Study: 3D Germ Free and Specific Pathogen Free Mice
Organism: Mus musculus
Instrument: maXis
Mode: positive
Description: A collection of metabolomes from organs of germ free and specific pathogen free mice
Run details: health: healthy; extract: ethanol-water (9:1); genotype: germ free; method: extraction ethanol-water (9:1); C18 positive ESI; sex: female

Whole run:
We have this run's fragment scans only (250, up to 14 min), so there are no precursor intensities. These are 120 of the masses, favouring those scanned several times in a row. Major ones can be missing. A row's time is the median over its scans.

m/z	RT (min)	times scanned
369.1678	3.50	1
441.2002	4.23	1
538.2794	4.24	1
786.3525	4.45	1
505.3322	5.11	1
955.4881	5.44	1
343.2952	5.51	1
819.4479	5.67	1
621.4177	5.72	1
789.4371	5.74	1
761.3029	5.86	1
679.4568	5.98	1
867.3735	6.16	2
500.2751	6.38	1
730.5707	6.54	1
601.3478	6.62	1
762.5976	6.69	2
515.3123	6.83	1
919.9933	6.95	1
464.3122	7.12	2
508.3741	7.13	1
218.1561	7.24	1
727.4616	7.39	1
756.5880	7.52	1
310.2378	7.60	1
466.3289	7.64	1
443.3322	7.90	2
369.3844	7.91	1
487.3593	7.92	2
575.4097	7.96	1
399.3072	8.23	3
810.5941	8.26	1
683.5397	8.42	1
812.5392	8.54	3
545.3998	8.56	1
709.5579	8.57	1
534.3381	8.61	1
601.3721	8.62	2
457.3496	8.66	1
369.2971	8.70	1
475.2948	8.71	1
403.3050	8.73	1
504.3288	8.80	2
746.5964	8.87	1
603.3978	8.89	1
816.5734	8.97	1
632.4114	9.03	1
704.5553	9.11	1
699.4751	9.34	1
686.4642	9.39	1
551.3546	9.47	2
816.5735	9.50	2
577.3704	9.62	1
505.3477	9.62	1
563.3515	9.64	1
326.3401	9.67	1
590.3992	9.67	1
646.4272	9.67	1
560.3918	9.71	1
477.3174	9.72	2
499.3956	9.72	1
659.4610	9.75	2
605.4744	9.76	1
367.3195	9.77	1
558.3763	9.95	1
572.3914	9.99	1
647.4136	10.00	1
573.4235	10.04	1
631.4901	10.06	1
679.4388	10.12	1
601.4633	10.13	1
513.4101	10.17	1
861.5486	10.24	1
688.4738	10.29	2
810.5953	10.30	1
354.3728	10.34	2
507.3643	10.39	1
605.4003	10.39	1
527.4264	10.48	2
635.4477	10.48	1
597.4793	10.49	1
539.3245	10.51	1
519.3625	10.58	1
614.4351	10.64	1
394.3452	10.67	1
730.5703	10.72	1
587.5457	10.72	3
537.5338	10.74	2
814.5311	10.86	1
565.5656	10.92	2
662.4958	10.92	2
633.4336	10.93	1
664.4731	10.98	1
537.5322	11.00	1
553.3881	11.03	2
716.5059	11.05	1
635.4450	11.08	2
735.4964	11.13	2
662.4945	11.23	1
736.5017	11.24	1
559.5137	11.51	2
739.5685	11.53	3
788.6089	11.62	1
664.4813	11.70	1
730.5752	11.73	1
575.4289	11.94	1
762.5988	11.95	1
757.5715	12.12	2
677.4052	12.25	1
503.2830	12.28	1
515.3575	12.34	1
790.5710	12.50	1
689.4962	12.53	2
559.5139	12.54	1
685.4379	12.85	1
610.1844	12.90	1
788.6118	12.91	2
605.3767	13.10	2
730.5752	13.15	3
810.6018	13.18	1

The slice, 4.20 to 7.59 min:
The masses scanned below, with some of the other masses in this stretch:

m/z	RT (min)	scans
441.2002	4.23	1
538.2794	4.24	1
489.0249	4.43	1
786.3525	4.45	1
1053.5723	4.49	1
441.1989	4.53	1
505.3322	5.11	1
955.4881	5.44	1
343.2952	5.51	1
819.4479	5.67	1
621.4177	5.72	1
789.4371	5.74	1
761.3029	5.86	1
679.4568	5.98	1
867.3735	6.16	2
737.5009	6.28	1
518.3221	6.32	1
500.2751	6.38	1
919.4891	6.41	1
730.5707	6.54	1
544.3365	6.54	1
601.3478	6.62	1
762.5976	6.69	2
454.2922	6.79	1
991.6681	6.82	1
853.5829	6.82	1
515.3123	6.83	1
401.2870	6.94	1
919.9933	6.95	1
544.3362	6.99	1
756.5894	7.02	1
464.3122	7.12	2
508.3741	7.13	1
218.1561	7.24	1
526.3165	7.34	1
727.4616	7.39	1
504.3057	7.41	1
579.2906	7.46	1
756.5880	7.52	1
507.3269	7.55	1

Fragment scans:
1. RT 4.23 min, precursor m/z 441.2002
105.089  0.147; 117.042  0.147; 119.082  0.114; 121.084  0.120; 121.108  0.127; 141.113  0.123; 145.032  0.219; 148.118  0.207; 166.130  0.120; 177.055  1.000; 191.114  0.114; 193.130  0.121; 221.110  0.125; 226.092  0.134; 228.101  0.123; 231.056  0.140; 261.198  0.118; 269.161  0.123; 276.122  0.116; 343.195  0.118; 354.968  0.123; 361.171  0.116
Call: Tentative composition C24H29N2O6+. A better scan would help confirm this.

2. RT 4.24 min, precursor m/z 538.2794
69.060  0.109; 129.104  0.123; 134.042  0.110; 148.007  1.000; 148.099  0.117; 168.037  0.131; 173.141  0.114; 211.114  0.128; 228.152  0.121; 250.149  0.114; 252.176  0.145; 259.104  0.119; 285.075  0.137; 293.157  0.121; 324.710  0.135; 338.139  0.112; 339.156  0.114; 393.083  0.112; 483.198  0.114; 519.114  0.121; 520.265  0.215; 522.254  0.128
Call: Composition C26H45NNaO7S+; not identified further. A better scan would help confirm this.

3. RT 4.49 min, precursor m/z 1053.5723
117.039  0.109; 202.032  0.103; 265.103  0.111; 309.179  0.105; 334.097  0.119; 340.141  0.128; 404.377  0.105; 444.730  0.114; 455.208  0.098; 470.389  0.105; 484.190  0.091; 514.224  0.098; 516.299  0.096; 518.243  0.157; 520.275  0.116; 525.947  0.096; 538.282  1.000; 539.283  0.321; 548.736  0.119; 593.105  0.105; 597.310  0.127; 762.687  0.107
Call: Composition C52H90N2NaO14S2+; not identified further. A better scan would help confirm this. Some main peaks are unassigned, so the spectrum may be mixed.

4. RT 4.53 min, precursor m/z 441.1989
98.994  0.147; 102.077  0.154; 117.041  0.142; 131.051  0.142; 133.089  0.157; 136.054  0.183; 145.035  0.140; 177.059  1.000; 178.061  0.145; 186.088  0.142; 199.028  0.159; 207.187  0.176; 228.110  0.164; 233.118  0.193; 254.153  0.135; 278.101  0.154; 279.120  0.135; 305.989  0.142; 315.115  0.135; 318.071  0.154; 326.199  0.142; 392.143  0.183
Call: Tentative composition C24H29N2O6+. A better scan would help confirm this. Some main peaks are unassigned, so the spectrum may be mixed.

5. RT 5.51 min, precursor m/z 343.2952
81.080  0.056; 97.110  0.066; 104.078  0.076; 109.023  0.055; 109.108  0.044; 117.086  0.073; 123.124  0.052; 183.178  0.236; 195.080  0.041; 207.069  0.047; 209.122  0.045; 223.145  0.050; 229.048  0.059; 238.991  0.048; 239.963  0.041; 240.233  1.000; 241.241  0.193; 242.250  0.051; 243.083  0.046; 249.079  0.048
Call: Composition C19H39N2O3+; not identified further. Confidence 0.99. Class: Carboxylic acids and derivatives.
Peaks:
240.233: C15H30NO+

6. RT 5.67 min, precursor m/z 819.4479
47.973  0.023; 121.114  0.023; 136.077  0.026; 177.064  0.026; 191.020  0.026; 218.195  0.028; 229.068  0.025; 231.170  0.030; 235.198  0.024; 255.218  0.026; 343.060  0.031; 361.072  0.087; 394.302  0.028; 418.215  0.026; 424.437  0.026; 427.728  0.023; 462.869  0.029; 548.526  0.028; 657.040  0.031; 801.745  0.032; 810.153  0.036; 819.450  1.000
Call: Tentative composition C42H68NaO14+. A better scan would help confirm this.

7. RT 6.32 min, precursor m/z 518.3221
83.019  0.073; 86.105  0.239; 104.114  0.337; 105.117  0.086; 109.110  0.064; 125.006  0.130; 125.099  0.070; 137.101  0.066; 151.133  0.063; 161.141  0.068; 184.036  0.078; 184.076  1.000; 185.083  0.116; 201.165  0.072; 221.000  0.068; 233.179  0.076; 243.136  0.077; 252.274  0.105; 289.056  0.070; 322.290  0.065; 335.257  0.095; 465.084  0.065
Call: Tentatively the lipid LPC 18:3 (C26H48NO7P, [M+H]+). Confidence 0.57.
Peaks:
184.076: C12H10NO+
185.083: C12H11NO+•
201.165: C15H21+
221.000: C10H6O4P+
243.136: C9H24O5P+
335.257: C21H35O3+

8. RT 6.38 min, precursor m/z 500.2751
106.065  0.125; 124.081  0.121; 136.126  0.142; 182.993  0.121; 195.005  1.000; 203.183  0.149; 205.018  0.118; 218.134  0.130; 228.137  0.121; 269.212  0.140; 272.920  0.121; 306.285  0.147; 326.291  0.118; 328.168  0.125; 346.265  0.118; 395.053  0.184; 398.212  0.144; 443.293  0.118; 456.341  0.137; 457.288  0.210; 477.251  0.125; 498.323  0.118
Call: Tentative composition C23H44NNaO7P+. A better scan would help confirm this.

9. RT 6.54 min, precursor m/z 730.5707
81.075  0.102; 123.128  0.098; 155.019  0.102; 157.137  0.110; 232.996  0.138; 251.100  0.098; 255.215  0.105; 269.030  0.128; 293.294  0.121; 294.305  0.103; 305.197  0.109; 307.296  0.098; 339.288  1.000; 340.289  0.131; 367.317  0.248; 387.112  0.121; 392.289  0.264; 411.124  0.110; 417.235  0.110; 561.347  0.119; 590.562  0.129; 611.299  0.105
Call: Probably PE O-36:2, C41H80NO7P, as [M+H]+.

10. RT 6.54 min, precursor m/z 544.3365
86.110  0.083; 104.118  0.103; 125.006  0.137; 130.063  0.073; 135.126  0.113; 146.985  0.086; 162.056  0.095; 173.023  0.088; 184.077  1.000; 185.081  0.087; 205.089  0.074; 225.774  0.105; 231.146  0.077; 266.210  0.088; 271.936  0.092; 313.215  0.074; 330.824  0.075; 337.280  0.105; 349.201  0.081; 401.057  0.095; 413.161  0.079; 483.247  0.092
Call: Tentative composition C28H51NO7P+. A better scan would help confirm this.

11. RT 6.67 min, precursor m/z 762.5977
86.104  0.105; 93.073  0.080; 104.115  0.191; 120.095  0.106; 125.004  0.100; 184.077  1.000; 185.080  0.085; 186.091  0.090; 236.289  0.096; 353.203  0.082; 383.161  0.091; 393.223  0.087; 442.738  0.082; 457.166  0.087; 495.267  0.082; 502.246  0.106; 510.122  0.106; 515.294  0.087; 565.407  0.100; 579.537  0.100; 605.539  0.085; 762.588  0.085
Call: Tentative composition C42H85NO8P+.

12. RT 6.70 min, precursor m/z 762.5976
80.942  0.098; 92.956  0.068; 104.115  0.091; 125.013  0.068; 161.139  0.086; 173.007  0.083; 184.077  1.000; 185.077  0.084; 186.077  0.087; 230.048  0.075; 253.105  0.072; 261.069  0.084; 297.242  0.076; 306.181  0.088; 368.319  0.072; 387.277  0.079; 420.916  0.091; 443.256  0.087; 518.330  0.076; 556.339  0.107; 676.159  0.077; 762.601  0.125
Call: Probably PC 34:0, C42H84NO8P, as [M+H]+. Confidence 0.74.
Peaks:
184.077: C12H10NO+
297.242: C18H33O3+
762.601: C42H85NO8P+ (precursor)

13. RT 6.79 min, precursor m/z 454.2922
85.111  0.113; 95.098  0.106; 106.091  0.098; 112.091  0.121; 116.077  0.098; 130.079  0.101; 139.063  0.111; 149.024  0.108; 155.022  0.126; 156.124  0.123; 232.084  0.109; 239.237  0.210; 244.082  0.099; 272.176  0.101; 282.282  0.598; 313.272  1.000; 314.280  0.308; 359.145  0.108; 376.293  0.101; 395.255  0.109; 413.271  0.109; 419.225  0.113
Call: lysophosphatidylethanolamine; LPE 16:0; C21H44NO7P; [M+H]+.
Peaks:
139.063: C7H9NO2+•
155.022: C6H5NO4+•
239.237: C16H31O+
272.176: C18H24O2+•
313.272: C19H37O3+
395.255: C19H40O6P+ loss of C2H5NO

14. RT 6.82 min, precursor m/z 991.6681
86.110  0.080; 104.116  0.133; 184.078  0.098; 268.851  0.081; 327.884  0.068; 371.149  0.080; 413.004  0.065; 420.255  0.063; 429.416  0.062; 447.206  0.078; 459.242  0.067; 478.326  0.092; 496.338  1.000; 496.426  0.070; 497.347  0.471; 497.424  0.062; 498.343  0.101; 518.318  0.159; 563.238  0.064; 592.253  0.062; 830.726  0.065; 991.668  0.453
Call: Composition C48H101N2O14P2+; not identified further. A better scan would help confirm this. Confidence 0.95.
Peaks:
496.338: C24H51NO7P+
563.238: C22H45O12P2+
991.668: C48H101N2O14P2+ (precursor)

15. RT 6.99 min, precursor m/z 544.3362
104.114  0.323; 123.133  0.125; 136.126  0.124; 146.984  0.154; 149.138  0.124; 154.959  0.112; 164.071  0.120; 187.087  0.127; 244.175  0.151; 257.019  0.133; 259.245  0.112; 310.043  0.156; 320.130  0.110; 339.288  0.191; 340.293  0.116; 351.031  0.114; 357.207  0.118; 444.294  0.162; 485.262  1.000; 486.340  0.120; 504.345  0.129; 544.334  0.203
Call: Ion C26H52NNaO7P+, likely [M+Na]+ of C26H52NO7P; structure open.

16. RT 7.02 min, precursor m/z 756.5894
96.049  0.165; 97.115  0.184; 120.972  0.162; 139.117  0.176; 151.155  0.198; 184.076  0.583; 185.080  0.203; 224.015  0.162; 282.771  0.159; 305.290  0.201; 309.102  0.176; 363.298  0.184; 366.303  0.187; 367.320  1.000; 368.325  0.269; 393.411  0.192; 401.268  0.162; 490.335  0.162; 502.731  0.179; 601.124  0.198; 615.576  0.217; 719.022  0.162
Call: Tentative composition C43H83NO7P+.

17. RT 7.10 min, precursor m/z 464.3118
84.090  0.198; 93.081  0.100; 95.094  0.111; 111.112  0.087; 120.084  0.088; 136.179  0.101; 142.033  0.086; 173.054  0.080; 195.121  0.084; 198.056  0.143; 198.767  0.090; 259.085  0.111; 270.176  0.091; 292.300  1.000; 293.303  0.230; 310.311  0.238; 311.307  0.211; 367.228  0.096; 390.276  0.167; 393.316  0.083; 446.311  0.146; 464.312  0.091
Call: Probably LPE O-18:2, C23H46NO6P, as [M+H]+. Confidence 0.71.
Peaks:
292.300: C20H38N+
310.311: C20H40NO+
390.276: C20H41NO4P+ loss of C3H6O2
464.312: C23H47NO6P+ (precursor)

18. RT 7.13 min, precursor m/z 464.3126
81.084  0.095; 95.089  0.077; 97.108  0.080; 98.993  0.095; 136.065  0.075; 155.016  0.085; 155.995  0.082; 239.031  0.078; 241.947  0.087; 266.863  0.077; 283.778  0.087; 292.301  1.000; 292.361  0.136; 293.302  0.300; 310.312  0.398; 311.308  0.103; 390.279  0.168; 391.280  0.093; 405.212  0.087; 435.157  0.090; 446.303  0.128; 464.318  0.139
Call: Tentatively the lipid LPE O-18:2 (C23H46NO6P, [M+H]+). Confidence 0.57.
Peaks:
292.301: C20H38N+
310.312: C20H40NO+
390.279: C20H41NO4P+ loss of C3H6O2
446.303: C23H45NO5P+ loss of H2O
464.318: C23H47NO6P+ (precursor)

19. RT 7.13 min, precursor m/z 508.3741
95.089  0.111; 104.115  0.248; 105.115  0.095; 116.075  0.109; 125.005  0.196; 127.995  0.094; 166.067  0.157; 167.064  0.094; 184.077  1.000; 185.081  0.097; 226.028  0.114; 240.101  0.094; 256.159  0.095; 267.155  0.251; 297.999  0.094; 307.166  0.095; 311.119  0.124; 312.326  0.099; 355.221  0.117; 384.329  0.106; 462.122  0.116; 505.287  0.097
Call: Tentative composition C26H55NO6P+.

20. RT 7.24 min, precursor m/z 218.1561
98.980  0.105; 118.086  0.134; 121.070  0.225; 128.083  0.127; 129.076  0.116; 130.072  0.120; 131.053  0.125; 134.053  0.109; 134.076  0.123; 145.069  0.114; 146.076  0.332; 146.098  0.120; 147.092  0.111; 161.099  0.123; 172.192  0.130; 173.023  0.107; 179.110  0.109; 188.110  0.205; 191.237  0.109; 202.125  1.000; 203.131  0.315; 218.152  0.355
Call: Formula: undetermined. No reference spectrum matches.

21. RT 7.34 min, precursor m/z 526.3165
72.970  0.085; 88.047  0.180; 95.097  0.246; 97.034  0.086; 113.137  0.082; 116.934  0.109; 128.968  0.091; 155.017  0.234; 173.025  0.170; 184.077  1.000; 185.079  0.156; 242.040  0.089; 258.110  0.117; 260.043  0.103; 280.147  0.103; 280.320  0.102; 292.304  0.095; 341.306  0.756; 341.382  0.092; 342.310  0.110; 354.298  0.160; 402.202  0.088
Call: Tentative composition C24H49NO9P+. A better scan would help confirm this.

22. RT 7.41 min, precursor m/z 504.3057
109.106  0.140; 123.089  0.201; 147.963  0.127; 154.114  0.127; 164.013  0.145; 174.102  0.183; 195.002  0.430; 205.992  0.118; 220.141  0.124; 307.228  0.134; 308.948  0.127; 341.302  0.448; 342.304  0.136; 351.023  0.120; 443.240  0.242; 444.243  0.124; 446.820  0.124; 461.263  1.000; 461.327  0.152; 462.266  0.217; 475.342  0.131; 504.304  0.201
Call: Probably LPE 18:0, C23H48NO7P, as [M+Na]+.

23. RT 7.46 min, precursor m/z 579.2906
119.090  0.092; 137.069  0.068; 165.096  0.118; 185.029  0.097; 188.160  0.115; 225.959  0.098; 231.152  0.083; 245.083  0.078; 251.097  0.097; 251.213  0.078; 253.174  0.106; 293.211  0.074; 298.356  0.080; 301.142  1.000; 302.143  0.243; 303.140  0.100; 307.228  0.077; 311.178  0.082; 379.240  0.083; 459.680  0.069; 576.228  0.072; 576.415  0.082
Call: Tentative composition C32H44NaO8+. A better scan would help confirm this. Confidence 0.82.
Peaks:
185.029: C4H9O8+
293.211: C18H29O3+
307.228: C19H31O3+

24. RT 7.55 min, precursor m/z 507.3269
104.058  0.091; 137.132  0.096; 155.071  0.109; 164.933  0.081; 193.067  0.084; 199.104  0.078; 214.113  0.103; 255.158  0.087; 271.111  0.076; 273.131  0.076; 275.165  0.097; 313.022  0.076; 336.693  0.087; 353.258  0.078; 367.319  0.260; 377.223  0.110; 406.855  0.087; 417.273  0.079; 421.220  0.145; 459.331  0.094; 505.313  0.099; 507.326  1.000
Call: Small ions: 155.071 C8H11O3+, 137.132 C10H17+. Formula: undetermined. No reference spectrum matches.

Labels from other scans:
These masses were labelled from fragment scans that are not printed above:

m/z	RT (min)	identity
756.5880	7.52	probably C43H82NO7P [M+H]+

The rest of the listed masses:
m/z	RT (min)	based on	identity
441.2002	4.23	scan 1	tentatively C24H29N2O6+
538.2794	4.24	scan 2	probably C26H45NNaO7S+
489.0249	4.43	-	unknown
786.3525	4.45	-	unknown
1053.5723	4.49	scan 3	probably C52H90N2NaO14S2+ (the spectrum may be mixed)
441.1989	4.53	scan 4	tentatively C24H29N2O6+ (the spectrum may be mixed)
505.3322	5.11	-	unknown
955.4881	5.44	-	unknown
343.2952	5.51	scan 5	C19H39N2O3+
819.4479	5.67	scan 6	tentatively C42H68NaO14+
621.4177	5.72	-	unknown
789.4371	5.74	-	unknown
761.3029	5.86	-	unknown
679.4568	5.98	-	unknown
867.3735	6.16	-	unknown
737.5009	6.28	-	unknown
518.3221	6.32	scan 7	tentatively LPC 18:3, C26H48NO7P [M+H]+
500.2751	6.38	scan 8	tentatively C23H44NNaO7P+
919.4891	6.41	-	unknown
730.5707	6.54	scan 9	likely PE O-36:2, C41H80NO7P [M+H]+
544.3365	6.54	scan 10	tentatively C28H51NO7P+
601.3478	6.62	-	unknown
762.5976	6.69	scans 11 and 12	likely PC 34:0, C42H84NO8P [M+H]+
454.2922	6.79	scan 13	LPE 16:0, C21H44NO7P [M+H]+
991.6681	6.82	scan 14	probably C48H101N2O14P2+
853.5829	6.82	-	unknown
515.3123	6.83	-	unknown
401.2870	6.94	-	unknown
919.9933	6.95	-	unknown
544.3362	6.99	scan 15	probably C26H52NO7P [M+Na]+
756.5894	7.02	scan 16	tentatively C43H83NO7P+
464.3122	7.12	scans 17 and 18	likely LPE O-18:2, C23H46NO6P [M+H]+
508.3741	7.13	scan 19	tentatively C26H55NO6P+
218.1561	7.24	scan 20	unknown
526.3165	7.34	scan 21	tentatively C24H49NO9P+
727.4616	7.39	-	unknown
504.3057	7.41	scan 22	likely LPE 18:0, C23H48NO7P [M+Na]+
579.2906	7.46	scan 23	tentatively C32H44NaO8+
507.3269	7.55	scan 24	unknown